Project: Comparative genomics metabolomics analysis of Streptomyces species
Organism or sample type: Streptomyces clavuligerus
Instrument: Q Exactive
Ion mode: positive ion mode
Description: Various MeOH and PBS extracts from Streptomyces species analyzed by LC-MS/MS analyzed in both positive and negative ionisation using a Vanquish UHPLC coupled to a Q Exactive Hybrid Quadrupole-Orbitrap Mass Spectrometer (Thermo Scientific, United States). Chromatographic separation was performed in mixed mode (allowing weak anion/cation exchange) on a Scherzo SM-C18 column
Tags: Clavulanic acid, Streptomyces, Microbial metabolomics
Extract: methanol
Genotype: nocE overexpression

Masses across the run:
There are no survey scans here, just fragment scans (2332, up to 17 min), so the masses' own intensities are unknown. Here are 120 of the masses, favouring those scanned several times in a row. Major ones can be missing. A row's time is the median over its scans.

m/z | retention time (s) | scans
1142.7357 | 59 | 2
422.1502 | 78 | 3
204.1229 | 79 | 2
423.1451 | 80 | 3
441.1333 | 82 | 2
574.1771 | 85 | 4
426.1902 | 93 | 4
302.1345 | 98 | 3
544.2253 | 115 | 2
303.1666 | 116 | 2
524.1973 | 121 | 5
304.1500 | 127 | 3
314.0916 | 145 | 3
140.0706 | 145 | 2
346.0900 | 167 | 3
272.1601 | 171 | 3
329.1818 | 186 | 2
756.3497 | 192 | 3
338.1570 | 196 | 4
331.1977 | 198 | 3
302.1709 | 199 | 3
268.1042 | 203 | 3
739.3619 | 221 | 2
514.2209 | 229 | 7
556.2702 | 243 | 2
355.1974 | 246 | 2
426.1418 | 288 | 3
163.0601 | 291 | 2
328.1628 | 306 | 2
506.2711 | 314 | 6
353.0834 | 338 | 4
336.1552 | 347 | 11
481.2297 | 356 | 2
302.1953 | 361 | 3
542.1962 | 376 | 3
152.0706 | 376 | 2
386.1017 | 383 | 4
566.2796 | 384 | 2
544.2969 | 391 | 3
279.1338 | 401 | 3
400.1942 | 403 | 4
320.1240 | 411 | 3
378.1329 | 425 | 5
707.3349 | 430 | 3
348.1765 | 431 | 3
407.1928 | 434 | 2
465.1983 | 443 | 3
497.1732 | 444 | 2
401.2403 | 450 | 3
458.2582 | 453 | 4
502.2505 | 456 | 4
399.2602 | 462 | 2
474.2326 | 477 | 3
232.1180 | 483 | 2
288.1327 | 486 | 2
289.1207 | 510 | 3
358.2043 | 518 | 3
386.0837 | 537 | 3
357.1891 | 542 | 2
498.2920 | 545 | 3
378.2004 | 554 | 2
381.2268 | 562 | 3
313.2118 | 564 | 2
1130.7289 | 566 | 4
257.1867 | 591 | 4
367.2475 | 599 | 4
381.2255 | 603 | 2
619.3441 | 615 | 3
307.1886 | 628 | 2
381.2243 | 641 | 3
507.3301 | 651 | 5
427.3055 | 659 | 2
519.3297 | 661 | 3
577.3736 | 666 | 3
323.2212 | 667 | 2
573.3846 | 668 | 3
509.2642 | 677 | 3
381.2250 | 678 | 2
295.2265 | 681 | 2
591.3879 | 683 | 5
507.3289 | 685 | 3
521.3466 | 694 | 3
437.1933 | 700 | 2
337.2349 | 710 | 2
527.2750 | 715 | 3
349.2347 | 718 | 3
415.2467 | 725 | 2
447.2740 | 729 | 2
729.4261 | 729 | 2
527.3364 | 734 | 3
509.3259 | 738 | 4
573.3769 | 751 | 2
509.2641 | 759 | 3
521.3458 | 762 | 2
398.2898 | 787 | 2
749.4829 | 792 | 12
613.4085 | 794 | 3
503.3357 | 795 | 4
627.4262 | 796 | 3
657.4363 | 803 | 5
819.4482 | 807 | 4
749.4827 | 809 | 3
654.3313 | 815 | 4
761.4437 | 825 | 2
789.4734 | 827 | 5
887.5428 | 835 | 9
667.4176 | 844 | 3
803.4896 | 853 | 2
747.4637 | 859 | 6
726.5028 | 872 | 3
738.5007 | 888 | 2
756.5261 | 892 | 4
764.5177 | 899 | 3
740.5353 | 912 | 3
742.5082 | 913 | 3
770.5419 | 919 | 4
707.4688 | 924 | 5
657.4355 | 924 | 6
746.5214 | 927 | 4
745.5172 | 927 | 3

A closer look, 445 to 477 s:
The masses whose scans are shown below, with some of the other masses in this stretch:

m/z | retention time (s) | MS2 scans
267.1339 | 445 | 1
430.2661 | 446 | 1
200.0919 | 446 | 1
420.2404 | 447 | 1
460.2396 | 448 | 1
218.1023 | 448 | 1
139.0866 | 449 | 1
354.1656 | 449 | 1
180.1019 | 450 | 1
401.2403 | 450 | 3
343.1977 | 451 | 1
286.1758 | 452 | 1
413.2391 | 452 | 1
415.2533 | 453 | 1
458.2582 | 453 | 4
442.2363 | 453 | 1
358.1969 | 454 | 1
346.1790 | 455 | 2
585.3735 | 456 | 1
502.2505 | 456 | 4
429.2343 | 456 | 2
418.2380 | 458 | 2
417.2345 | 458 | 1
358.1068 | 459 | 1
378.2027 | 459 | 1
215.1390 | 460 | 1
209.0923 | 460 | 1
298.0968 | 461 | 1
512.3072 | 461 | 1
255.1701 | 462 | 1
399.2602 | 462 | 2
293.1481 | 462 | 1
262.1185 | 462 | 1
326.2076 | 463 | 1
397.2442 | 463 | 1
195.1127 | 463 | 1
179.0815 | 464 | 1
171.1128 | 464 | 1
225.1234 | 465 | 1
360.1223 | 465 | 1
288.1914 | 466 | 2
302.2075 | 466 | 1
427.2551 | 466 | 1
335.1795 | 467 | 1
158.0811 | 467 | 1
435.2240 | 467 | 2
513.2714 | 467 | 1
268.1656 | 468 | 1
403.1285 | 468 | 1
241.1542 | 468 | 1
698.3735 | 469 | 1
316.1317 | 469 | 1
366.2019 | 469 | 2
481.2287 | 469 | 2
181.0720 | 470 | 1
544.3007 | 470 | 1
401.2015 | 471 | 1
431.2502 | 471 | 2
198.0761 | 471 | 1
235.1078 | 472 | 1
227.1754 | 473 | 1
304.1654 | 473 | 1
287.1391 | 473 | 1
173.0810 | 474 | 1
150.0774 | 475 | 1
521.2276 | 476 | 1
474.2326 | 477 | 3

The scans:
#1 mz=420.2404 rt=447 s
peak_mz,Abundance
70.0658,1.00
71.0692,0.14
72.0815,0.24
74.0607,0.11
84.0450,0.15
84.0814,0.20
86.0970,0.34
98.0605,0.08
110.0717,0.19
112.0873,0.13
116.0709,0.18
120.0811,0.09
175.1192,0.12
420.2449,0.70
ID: By mass alone: 120.0811 C8H10N+, 116.0709 C5H10NO2+, 112.0873 C5H10N3+, 110.0717 C5H8N3+, 98.0605 C5H8NO+, 86.0970 C5H12N+, 84.0814 C5H10N+, 84.0450 C4H6NO+.

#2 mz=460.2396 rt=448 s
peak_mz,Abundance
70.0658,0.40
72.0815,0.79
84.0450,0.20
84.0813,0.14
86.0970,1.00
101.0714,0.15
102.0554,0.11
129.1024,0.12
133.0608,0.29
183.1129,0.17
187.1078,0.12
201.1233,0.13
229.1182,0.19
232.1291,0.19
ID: C19H34N5O8+; most likely C19H33N5O8 as [M+H]+. No structure assigned. (p = 0.82).
Peaks:
- 70.0658: C4H8N+
- 72.0815: C4H10N+
- 84.0450: C4H6NO+
- 84.0813: C5H10N+
- 86.0970: C5H12N+
- 101.0714: C4H9N2O+
- 102.0554: C4H8NO2+
- 129.1024: C6H13N2O+
- 133.0608: C4H9N2O3+
- 183.1129: C9H15N2O2+
- 187.1078: C8H15N2O3+
- 201.1233: C9H17N2O3+
- 229.1182: C10H17N2O4+
- 232.1291: C9H18N3O4+

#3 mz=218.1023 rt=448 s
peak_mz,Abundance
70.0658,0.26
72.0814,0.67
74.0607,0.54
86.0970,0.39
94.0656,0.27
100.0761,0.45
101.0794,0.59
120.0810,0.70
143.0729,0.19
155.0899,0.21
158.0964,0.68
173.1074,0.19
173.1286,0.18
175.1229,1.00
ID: The ion is C9H16NO5+. Another ion of the same compound would help confirm this. (p = 0.95).
Peaks:
- 70.0658: C4H8N+
- 72.0814: C4H10N+
- 74.0607: C3H8NO+
- 86.0970: C5H12N+
- 94.0656: C6H8N+
- 100.0761: C5H10NO+
- 120.0810: C8H10N+

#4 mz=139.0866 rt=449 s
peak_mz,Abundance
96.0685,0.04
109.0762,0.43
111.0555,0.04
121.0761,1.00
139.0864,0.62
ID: C7H11N2O+; most likely C7H10N2O as [M+H]+. No structure assigned. (p = 0.93).
Peaks:
- 109.0762: C6H9N2+ (loss of CH2O)
- 111.0555: C5H7N2O+ (loss of C2H4)
- 121.0761: C7H9N2+ (loss of H2O)
- 139.0864: precursor
Ranked candidates for C7H10N2O [M+H]+:
- 2-(3-methylpyrazin-2-yl)ethanol, Cc1nccnc1CCO, p=0.30
- 2-(6-methylpyrazin-2-yl)ethanol, Cc1cncc(CCO)n1, p=0.21
- 2-(5-methylpyrazin-2-yl)ethanol, Cc1cnc(CCO)cn1, p=0.05
- 3-(2-methyl-1H-imidazol-5-yl)prop-2-en-1-ol, Cc1ncc(C=CCO)[nH]1, p=0.03
- other, p=0.41

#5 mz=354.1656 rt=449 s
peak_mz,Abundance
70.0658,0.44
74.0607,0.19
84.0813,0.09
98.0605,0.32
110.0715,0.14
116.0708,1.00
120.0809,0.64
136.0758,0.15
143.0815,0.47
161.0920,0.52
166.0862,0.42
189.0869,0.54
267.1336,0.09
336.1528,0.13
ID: [M+H]+ of C16H23N3O6; probably Ser-Thr-Phe, CC(O)C(NC(=O)C(N)CO)C(=O)NC(Cc1ccccc1)C(=O)O or a near isomer. (p = 0.72). Likely class: Polypeptides.
Peaks:
- 70.0658: C4H8N+
- 74.0607: C3H8NO+
- 84.0813: C5H10N+
- 98.0605: C5H8NO+
- 110.0715: C5H8N3+
- 116.0708: C5H10NO2+
- 120.0809: C8H10N+
- 136.0758: C8H10NO+
- 143.0815: C6H11N2O2+
- 161.0920: C6H13N2O3+
- 166.0862: C9H12NO2+
- 189.0869: C7H13N2O4+
- 267.1336: C13H19N2O4+ (loss of C3H5NO2)

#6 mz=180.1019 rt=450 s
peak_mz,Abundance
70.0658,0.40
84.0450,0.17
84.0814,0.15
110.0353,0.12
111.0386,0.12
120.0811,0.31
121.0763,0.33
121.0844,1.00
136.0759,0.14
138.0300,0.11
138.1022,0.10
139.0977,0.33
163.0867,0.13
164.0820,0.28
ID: C10H14NO2+; most likely C10H13NO2 as [M+H]+. No structure assigned.

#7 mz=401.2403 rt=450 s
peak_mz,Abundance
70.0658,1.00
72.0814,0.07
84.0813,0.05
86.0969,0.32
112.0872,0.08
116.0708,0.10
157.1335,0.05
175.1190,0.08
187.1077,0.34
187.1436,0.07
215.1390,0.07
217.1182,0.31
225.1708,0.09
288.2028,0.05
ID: C18H33N4O6+; most likely C18H32N4O6 as [M+H]+. No structure assigned. (p = 0.96).
Peaks:
- 70.0658: C4H8N+
- 72.0814: C4H10N+
- 84.0813: C5H10N+
- 86.0969: C5H12N+
- 112.0872: C5H10N3+
- 116.0708: C5H10NO2+
- 157.1335: C8H17N2O+
- 175.1190: C6H15N4O2+
- 187.1077: C8H15N2O3+
- 187.1436: C9H19N2O2+
- 215.1390: C10H19N2O3+
- 217.1182: C9H17N2O4+
- 225.1708: C11H21N4O+

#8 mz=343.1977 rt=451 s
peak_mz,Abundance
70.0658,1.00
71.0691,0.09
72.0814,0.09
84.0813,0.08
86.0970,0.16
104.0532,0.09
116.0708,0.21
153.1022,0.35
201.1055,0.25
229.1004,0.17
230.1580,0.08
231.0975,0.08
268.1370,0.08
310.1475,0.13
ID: C15H27N4O5+; most likely C15H26N4O5 as [M+H]+. No structure assigned. A better scan would help confirm this. (p = 0.91).
Peaks:
- 70.0658: C4H8N+
- 72.0814: C4H10N+
- 84.0813: C5H10N+
- 86.0970: C5H12N+
- 116.0708: C5H10NO2+
- 153.1022: C8H13N2O+
- 231.0975: C9H15N2O5+

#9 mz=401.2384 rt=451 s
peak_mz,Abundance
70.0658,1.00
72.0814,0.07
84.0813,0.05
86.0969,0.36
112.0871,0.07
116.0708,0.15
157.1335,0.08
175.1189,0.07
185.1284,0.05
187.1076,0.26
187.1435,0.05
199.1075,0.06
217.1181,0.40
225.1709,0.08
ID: C18H33N4O6+; most likely C18H32N4O6 as [M+H]+. No structure assigned. A better scan would help confirm this. (p = 0.81).
Peaks:
- 70.0658: C4H8N+
- 72.0814: C4H10N+
- 84.0813: C5H10N+
- 86.0969: C5H12N+
- 112.0871: C5H10N3+
- 116.0708: C5H10NO2+
- 157.1335: C8H17N2O+
- 175.1189: C6H15N4O2+
- 185.1284: C9H17N2O2+
- 187.1076: C8H15N2O3+
- 187.1435: C9H19N2O2+
- 199.1075: C9H15N2O3+
- 217.1181: C9H17N2O4+
- 225.1709: C11H21N4O+

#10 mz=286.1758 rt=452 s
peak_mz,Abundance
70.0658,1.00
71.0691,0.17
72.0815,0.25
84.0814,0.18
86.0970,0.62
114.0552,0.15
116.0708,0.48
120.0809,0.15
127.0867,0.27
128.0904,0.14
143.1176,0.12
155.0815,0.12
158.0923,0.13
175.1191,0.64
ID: C13H24N3O4+; most likely C13H23N3O4 as [M+H]+. No structure assigned. (p = 0.96).
Peaks:
- 70.0658: C4H8N+
- 72.0815: C4H10N+
- 84.0814: C5H10N+
- 86.0970: C5H12N+
- 114.0552: C5H8NO2+
- 116.0708: C5H10NO2+
- 120.0809: C8H10N+
- 127.0867: C6H11N2O+
- 143.1176: C7H15N2O+
- 155.0815: C7H11N2O2+
- 158.0923: C6H12N3O2+

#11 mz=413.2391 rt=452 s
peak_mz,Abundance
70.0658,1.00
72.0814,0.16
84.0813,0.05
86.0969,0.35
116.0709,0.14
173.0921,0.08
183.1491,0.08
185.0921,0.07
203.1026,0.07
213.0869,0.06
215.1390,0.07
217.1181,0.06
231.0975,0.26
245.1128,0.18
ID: C19H33N4O6+; most likely C19H32N4O6 as [M+H]+. No structure assigned. (p = 0.78).
Peaks:
- 70.0658: C4H8N+
- 72.0814: C4H10N+
- 84.0813: C5H10N+
- 86.0969: C5H12N+
- 116.0709: C5H10NO2+
- 173.0921: C7H13N2O3+
- 183.1491: C10H19N2O+
- 185.0921: C8H13N2O3+
- 203.1026: C8H15N2O4+
- 213.0869: C9H13N2O4+
- 215.1390: C10H19N2O3+
- 217.1181: C9H17N2O4+
- 231.0975: C9H15N2O5+
- 245.1128: C10H17N2O5+

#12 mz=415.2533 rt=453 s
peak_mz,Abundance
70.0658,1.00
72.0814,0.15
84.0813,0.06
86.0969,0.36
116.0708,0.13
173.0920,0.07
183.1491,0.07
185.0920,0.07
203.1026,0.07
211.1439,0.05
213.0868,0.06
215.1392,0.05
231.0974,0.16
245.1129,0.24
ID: C19H35N4O6+; most likely C19H34N4O6 as [M+H]+. No structure assigned. (p = 0.77).
Peaks:
- 70.0658: C4H8N+
- 72.0814: C4H10N+
- 84.0813: C5H10N+
- 86.0969: C5H12N+
- 116.0708: C5H10NO2+
- 173.0920: C7H13N2O3+
- 183.1491: C10H19N2O+
- 185.0920: C8H13N2O3+
- 203.1026: C8H15N2O4+
- 211.1439: C11H19N2O2+
- 213.0868: C9H13N2O4+
- 215.1392: C10H19N2O3+
- 231.0974: C9H15N2O5+
- 245.1129: C10H17N2O5+

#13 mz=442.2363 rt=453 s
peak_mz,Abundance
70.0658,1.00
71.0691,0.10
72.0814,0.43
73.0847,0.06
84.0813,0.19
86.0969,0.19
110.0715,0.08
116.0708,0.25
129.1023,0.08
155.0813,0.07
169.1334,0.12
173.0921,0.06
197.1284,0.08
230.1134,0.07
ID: By mass alone: 173.0921 C7H13N2O3+, 169.1334 C9H17N2O+, 155.0813 C7H11N2O2+, 129.1023 C6H13N2O+, 116.0708 C5H10NO2+, 110.0715 C5H8N3+, 86.0969 C5H12N+, 84.0813 C5H10N+.

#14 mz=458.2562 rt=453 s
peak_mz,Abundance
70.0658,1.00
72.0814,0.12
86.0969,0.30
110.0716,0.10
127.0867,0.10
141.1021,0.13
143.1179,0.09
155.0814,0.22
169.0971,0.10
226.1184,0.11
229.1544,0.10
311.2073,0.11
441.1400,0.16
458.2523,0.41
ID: By mass alone: 169.0971 C8H13N2O2+, 155.0814 C7H11N2O2+, 143.1179 C7H15N2O+, 141.1021 C7H13N2O+, 127.0867 C6H11N2O+, 110.0716 C5H8N3+, 86.0969 C5H12N+.

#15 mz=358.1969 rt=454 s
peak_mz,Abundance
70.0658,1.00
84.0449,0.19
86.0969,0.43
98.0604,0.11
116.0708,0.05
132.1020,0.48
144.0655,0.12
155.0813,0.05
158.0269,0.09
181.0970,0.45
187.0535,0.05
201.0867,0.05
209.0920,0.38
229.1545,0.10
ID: C16H28N3O6+; most likely C16H27N3O6 as [M+H]+. No structure assigned. (p = 0.97).
Peaks:
- 70.0658: C4H8N+
- 84.0449: C4H6NO+
- 86.0969: C5H12N+
- 98.0604: C5H8NO+
- 116.0708: C5H10NO2+
- 132.1020: C6H14NO2+
- 144.0655: C6H10NO3+
- 155.0813: C7H11N2O2+
- 181.0970: C9H13N2O2+
- 201.0867: C8H13N2O4+
- 209.0920: C10H13N2O3+
- 229.1545: C11H21N2O3+
Ranked candidates for C16H27N3O6 [M+H]+:
- Glu-Pro-Ile, CCC(C)C(NC(=O)C1CCCN1C(=O)C(N)CCC(=O)O)C(=O)O, p=0.15
- Glu-Pro-Leu, CC(C)CC(NC(=O)C1CCCN1C(=O)C(N)CCC(=O)O)C(=O)O, p=0.08
- Glu-Ile-Pro, CCC(C)C(NC(=O)C(N)CCC(=O)O)C(=O)N1CCCC1C(=O)O, p=0.06
- other, p=0.71

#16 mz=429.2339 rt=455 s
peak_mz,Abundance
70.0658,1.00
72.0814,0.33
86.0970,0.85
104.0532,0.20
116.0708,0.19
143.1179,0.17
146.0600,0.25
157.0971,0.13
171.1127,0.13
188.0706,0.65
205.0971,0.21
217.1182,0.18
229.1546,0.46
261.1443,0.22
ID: C19H33N4O7+; most likely C19H32N4O7 as [M+H]+. No structure assigned. A better scan would help confirm this. (p = 0.91).
Peaks:
- 70.0658: C4H8N+
- 72.0814: C4H10N+
- 86.0970: C5H12N+
- 116.0708: C5H10NO2+
- 143.1179: C7H15N2O+
- 146.0600: C9H8NO+
- 157.0971: C7H13N2O2+
- 171.1127: C8H15N2O2+
- 188.0706: C11H10NO2+
- 205.0971: C11H13N2O2+
- 217.1182: C9H17N2O4+
- 229.1546: C11H21N2O3+
- 261.1443: C11H21N2O5+

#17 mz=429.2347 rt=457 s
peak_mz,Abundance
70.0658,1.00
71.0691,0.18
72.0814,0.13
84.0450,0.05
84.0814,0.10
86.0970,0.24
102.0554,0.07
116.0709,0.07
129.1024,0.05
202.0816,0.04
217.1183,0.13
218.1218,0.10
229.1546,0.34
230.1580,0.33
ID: C19H33N4O7+; most likely C19H32N4O7 as [M+H]+. No structure assigned. (p = 0.97).
Peaks:
- 70.0658: C4H8N+
- 72.0814: C4H10N+
- 84.0450: C4H6NO+
- 84.0814: C5H10N+
- 86.0970: C5H12N+
- 102.0554: C4H8NO2+
- 116.0709: C5H10NO2+
- 129.1024: C6H13N2O+
- 202.0816: C7H12N3O4+
- 217.1183: C9H17N2O4+
- 229.1546: C11H21N2O3+

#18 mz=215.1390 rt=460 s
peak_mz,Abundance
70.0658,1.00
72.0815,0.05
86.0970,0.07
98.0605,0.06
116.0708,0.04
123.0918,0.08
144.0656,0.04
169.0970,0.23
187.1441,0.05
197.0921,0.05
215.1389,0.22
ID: The ion is C10H19N2O3+. (p = 1.00). Likely class: Carboxylic acids and derivatives. May be an in-source fragment.
Peaks:
- 70.0658: C4H8N+
- 72.0815: C4H10N+
- 86.0970: C5H12N+
- 98.0605: C5H8NO+
- 116.0708: C5H10NO2+ (loss of C5H9NO)
- 123.0918: C7H11N2+ (loss of C3H8O3)
- 144.0656: C6H10NO3+ (loss of C4H9N)
- 169.0970: C8H13N2O2+ (loss of C2H6O)
- 187.1441: C9H19N2O2+ (loss of CO)
- 215.1389: precursor

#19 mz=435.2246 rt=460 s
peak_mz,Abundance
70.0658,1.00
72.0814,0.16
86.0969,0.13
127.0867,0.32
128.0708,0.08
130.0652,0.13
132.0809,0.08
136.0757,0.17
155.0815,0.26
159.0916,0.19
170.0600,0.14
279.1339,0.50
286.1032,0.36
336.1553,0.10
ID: C21H31N4O6+; most likely C21H30N4O6 as [M+H]+. No structure assigned. (p = 0.96). Likely class: Polypeptides.
Peaks:
- 70.0658: C4H8N+
- 72.0814: C4H10N+
- 86.0969: C5H12N+
- 127.0867: C6H11N2O+
- 128.0708: C6H10NO2+
- 130.0652: C9H8N+
- 132.0809: C9H10N+
- 136.0757: C8H10NO+
- 155.0815: C7H11N2O2+
- 159.0916: C10H11N2+
- 170.0600: C11H8NO+
- 279.1339: C14H19N2O4+
- 286.1032: C11H16N3O6+
- 336.1553: C16H22N3O5+ (loss of C5H9NO)
Ranked candidates for C21H30N4O6 [M+H]+:
- CC(C)C(N)C(=O)NCC(=O)N1CCCC1C(=O)NC(Cc1ccc(O)cc1)C(=O)O (in silico), p=0.20
- other, p=0.80

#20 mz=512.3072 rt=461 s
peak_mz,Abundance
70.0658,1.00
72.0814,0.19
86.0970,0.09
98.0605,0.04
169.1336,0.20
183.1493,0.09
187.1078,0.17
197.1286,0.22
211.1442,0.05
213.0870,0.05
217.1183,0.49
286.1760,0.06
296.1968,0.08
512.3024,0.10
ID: C24H42N5O7+; most likely C24H41N5O7 as [M+H]+. No structure assigned. (p = 0.99).
Peaks:
- 70.0658: C4H8N+
- 72.0814: C4H10N+
- 86.0970: C5H12N+
- 98.0605: C5H8NO+
- 169.1336: C9H17N2O+
- 183.1493: C10H19N2O+
- 187.1078: C8H15N2O3+
- 197.1286: C10H17N2O2+
- 211.1442: C11H19N2O2+
- 213.0870: C9H13N2O4+
- 217.1183: C9H17N2O4+
- 286.1760: C13H24N3O4+
- 296.1968: C15H26N3O3+
- 512.3024: precursor

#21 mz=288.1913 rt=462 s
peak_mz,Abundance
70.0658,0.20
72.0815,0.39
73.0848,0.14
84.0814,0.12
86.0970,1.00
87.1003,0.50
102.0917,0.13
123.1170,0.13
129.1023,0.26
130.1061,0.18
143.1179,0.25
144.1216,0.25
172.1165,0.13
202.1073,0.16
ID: C13H26N3O4+; most likely C13H25N3O4 as [M+H]+. No structure assigned. (p = 0.97).
Peaks:
- 70.0658: C4H8N+
- 72.0815: C4H10N+
- 84.0814: C5H10N+
- 86.0970: C5H12N+
- 102.0917: C5H12NO+
- 123.1170: C9H15+
- 129.1023: C6H13N2O+
- 143.1179: C7H15N2O+
- 202.1073: C9H16NO4+ (loss of C4H10N2)
Ranked candidates for C13H25N3O4 [M+H]+:
- Leu-Gly-Val, CC(C)CC(N)C(=O)NCC(=O)NC(C(=O)O)C(C)C, p=0.05
- Gly-Val-Ile, CCC(C)C(NC(=O)C(NC(=O)CN)C(C)C)C(=O)O, p=0.04
- Gly-Ile-Val, CCC(C)C(NC(=O)CN)C(=O)NC(C(=O)O)C(C)C, p=0.04
- other, p=0.87

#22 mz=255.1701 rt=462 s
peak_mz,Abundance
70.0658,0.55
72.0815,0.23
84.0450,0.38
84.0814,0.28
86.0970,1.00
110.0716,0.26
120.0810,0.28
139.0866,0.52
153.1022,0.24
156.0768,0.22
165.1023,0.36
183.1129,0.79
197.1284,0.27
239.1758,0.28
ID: The ion is C13H23N2O3+. Another ion of the same compound would help confirm this. (p = 0.93).
Peaks:
- 70.0658: C4H8N+
- 72.0815: C4H10N+
- 84.0450: C4H6NO+
- 84.0814: C5H10N+
- 86.0970: C5H12N+
- 120.0810: C8H10N+
- 139.0866: C7H11N2O+
- 153.1022: C8H13N2O+
- 165.1023: C9H13N2O+ (loss of C4H10O2)
- 183.1129: C9H15N2O2+ (loss of C4H8O)
- 197.1284: C10H17N2O2+ (loss of C3H6O)

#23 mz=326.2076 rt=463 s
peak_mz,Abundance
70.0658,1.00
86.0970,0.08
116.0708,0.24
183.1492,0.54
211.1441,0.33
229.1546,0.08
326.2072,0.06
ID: Tentatively Pro-Ile-Pro, CCC(C)C(NC(=O)C1CCCN1)C(=O)N1CCCC1C(=O)O or a related isomer (C16H27N3O4, [M+H]+). (p = 0.50).
Peaks:
- 70.0658: C4H8N+
- 86.0970: C5H12N+
- 116.0708: C5H10NO2+
- 183.1492: C10H19N2O+
- 211.1441: C11H19N2O2+
- 229.1546: C11H21N2O3+ (loss of C5H7NO)
- 326.2072: precursor
Ranked candidates for C16H27N3O4 [M+H]+:
- Pro-Ile-Pro, CCC(C)C(NC(=O)C1CCCN1)C(=O)N1CCCC1C(=O)O, p=0.39
- Pro-Leu-Pro, CC(C)CC(NC(=O)C1CCCN1)C(=O)N1CCCC1C(=O)O, p=0.07
- Ile-Pro-Pro, CCC(C)C(N)C(=O)N1CCCC1C(=O)N1CCCC1C(=O)O, p=0.04
- other, p=0.50

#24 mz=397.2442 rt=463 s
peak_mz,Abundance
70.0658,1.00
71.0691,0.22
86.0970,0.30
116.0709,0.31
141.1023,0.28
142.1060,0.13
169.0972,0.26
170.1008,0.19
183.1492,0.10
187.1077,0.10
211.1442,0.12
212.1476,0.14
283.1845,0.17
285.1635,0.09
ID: C19H33N4O5+; most likely C19H32N4O5 as [M+H]+. No structure assigned. (p = 1.00).
Peaks:
- 70.0658: C4H8N+
- 86.0970: C5H12N+
- 116.0709: C5H10NO2+
- 141.1023: C7H13N2O+
- 169.0972: C8H13N2O2+
- 183.1492: C10H19N2O+
- 187.1077: C8H15N2O3+
- 211.1442: C11H19N2O2+

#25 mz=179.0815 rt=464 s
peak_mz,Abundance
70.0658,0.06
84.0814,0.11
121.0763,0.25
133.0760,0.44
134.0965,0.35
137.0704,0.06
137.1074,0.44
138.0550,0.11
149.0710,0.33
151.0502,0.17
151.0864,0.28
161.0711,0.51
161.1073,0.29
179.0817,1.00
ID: Best ion formula, uncertain: C9H11N2O2+. (p = 0.76).
Peaks:
- 70.0658: C4H8N+
- 121.0763: C7H9N2+ (loss of C2H2O2)
- 133.0760: C8H9N2+ (loss of CH2O2)
- 137.0704: C7H9N2O+ (loss of C2H2O)
- 138.0550: C7H8NO2+ (loss of C2H3N)
- 149.0710: C8H9N2O+ (loss of CH2O)
- 151.0502: C7H7N2O2+ (loss of C2H4)
- 151.0864: C8H11N2O+ (loss of CO)
- 161.0711: C9H9N2O+ (loss of H2O)
- 179.0817: precursor

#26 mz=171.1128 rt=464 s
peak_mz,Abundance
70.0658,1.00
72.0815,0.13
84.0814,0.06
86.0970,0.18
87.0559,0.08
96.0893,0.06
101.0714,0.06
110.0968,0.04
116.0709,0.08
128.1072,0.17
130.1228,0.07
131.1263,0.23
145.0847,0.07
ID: The ion is C8H15N2O2+. (p = 0.99).
Peaks:
- 70.0658: C4H8N+
- 72.0815: C4H10N+ (loss of C4H5NO2)
- 84.0814: C5H10N+ (loss of C3H5NO2)
- 86.0970: C5H12N+ (loss of C3H3NO2)
- 87.0559: C3H7N2O+ (loss of C5H8O)
- 101.0714: C4H9N2O+ (loss of C4H6O)
- 110.0968: C7H12N+ (loss of CH3NO2)
- 116.0709: C5H10NO2+ (loss of C3H5N)
- 128.1072: C7H14NO+ (loss of HNCO)

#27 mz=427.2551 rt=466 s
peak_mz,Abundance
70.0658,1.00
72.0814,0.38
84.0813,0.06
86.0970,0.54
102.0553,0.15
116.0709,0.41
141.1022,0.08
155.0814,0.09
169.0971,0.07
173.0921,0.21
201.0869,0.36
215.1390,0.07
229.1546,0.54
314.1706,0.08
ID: C20H35N4O6+; most likely C20H34N4O6 as [M+H]+. No structure assigned. (p = 0.92).
Peaks:
- 70.0658: C4H8N+
- 72.0814: C4H10N+
- 84.0813: C5H10N+
- 86.0970: C5H12N+
- 102.0553: C4H8NO2+
- 116.0709: C5H10NO2+
- 141.1022: C7H13N2O+
- 155.0814: C7H11N2O2+
- 169.0971: C8H13N2O2+
- 173.0921: C7H13N2O3+
- 201.0869: C8H13N2O4+
- 215.1390: C10H19N2O3+
- 229.1546: C11H21N2O3+
- 314.1706: C14H24N3O5+

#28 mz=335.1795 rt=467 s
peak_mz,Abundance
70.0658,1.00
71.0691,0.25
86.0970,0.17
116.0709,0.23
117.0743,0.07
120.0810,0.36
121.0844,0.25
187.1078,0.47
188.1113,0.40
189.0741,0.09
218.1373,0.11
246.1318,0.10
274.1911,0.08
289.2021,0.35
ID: By mass alone: 120.0810 C8H10N+, 116.0709 C5H10NO2+, 86.0970 C5H12N+.

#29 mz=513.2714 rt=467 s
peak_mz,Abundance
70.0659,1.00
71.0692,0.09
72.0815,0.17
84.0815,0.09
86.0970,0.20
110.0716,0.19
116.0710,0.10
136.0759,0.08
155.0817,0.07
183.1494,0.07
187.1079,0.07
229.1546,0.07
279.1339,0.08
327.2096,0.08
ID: By mass alone: 155.0817 C7H11N2O2+, 136.0759 C8H10NO+, 116.0710 C5H10NO2+, 110.0716 C5H8N3+, 86.0970 C5H12N+.

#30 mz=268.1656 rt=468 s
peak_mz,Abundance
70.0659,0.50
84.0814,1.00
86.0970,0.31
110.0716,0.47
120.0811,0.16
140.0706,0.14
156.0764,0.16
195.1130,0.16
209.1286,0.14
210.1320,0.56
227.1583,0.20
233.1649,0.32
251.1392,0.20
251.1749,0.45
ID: Best ion formula, uncertain: C13H22N3O3+. (p = 0.83).
Peaks:
- 70.0659: C4H8N+
- 84.0814: C5H10N+
- 86.0970: C5H12N+
- 110.0716: C5H8N3+
- 120.0811: C8H10N+
- 140.0706: C7H10NO2+
- 156.0764: C6H10N3O2+
- 195.1130: C10H15N2O2+ (loss of C3H7NO)
- 209.1286: C11H17N2O2+ (loss of C2H5NO)
- 251.1392: C13H19N2O3+ (loss of NH3)

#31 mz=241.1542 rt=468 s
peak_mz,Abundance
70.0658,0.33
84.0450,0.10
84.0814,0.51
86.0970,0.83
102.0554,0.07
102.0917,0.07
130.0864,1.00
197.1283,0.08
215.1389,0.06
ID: Best ion formula, uncertain: C12H21N2O3+. This spectrum alone may not be enough to confirm it. (p = 0.57).
Peaks:
- 70.0658: C4H8N+
- 84.0450: C4H6NO+
- 84.0814: C5H10N+
- 86.0970: C5H12N+
- 102.0554: C4H8NO2+
- 102.0917: C5H12NO+
- 130.0864: C6H12NO2+
- 197.1283: C10H17N2O2+ (loss of C2H4O)
- 215.1389: C10H19N2O3+ (loss of C2H2)

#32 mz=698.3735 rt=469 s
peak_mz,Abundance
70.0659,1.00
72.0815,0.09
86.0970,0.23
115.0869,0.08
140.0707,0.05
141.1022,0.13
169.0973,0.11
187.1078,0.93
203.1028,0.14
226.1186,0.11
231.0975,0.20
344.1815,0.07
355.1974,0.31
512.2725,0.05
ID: By mass alone: 169.0973 C8H13N2O2+, 141.1022 C7H13N2O+, 140.0707 C7H10NO2+, 115.0869 C5H11N2O+, 86.0970 C5H12N+.

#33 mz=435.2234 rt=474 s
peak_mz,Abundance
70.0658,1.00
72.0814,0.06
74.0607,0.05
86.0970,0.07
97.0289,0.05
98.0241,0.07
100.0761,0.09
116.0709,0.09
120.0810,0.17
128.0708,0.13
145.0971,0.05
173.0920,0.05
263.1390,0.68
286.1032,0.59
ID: C21H31N4O6+; most likely C21H30N4O6 as [M+H]+. No structure assigned. (p = 0.92).
Peaks:
- 70.0658: C4H8N+
- 72.0814: C4H10N+
- 74.0607: C3H8NO+
- 86.0970: C5H12N+
- 97.0289: C5H5O2+
- 98.0241: C4H4NO2+
- 100.0761: C5H10NO+
- 116.0709: C5H10NO2+
- 120.0810: C8H10N+
- 128.0708: C6H10NO2+
- 145.0971: C6H13N2O2+
- 173.0920: C7H13N2O3+
- 263.1390: C14H19N2O3+
- 286.1032: C11H16N3O6+

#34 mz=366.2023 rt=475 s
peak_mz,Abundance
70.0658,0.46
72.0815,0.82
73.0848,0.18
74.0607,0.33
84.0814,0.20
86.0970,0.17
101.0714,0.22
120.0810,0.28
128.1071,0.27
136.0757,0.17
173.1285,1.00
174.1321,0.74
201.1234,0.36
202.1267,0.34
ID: Tentatively Thr-Val-Phe, CC(C)C(NC(=O)C(N)C(C)O)C(=O)NC(Cc1ccccc1)C(=O)O or a related isomer (C18H27N3O5, [M+H]+). (p = 0.52).
Peaks:
- 70.0658: C4H8N+
- 72.0815: C4H10N+
- 74.0607: C3H8NO+
- 84.0814: C5H10N+
- 86.0970: C5H12N+
- 101.0714: C4H9N2O+
- 120.0810: C8H10N+
- 128.1071: C7H14NO+
- 136.0757: C8H10NO+
- 173.1285: C8H17N2O2+
- 201.1234: C9H17N2O3+

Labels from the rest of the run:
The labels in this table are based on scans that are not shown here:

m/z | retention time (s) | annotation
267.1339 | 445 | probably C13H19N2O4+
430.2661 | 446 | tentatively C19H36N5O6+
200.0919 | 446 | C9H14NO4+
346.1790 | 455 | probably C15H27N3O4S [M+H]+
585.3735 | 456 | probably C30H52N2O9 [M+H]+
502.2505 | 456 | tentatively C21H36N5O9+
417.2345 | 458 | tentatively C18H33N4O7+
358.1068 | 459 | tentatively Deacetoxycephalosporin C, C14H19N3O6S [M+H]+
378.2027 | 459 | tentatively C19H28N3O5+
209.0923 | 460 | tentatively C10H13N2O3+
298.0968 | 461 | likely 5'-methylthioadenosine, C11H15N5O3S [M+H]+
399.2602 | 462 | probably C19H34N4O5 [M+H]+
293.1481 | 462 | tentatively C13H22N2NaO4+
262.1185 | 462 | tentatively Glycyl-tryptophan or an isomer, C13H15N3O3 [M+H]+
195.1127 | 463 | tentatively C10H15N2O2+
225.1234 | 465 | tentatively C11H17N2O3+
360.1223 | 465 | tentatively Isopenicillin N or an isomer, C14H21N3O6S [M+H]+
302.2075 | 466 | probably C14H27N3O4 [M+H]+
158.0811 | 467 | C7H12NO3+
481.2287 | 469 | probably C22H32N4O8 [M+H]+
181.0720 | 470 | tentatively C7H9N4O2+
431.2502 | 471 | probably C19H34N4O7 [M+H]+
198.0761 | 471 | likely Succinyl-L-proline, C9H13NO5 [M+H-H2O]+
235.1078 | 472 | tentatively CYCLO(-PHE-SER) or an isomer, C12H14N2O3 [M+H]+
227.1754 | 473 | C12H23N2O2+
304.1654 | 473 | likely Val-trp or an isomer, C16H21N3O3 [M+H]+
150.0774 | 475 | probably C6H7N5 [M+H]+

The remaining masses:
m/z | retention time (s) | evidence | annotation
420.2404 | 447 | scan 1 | unassigned
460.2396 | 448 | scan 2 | probably C19H33N5O8 [M+H]+
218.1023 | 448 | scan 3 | probably C9H16NO5+
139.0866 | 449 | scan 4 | probably C7H10N2O [M+H]+
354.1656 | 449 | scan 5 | likely Ser-Thr-Phe or an isomer, C16H23N3O6 [M+H]+
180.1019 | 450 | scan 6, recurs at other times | probably C10H13NO2 [M+H]+ (perhaps background, or a peak's tail)
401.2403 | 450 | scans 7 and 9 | probably C18H32N4O6 [M+H]+
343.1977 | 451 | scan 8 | probably C15H26N4O5 [M+H]+
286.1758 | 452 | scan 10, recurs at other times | probably C13H23N3O4 [M+H]+ (perhaps background, or a peak's tail)
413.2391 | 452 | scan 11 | probably C19H32N4O6 [M+H]+
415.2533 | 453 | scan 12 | probably C19H34N4O6 [M+H]+
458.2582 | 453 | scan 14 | unassigned
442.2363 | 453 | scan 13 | unassigned
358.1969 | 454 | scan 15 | probably C16H27N3O6 [M+H]+
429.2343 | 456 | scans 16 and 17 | probably C19H32N4O7 [M+H]+
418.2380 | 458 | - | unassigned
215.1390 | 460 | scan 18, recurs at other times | C10H19N2O3+ (perhaps background, or a peak's tail)
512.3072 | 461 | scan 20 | probably C24H41N5O7 [M+H]+
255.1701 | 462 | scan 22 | probably C13H23N2O3+
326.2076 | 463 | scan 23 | tentatively Pro-Ile-Pro or an isomer, C16H27N3O4 [M+H]+
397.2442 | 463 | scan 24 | probably C19H32N4O5 [M+H]+
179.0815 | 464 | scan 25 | tentatively C9H11N2O2+
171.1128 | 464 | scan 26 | C8H15N2O2+
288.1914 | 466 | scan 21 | probably C13H25N3O4 [M+H]+
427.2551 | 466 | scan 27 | probably C20H34N4O6 [M+H]+
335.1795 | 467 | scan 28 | unassigned
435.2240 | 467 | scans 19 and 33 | probably C21H30N4O6 [M+H]+
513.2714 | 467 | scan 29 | unassigned
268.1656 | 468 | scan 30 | tentatively C13H22N3O3+
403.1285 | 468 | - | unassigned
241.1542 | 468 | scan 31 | tentatively C12H21N2O3+
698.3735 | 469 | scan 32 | unassigned
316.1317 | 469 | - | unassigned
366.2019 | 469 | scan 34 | tentatively Thr-Val-Phe or an isomer, C18H27N3O5 [M+H]+
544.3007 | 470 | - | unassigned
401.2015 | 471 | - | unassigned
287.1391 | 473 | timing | probably [M+H-NH3]+ of the molecule that gives 304.1654 (likely Val-trp or an isomer)
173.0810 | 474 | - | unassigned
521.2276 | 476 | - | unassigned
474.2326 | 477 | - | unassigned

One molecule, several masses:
- At 473 s, 2 masses probably come from one molecule, likely Val-trp or an isomer (C16H21N3O3): 304.1654 [M+H]+ and 287.1391 [M+H-NH3]+.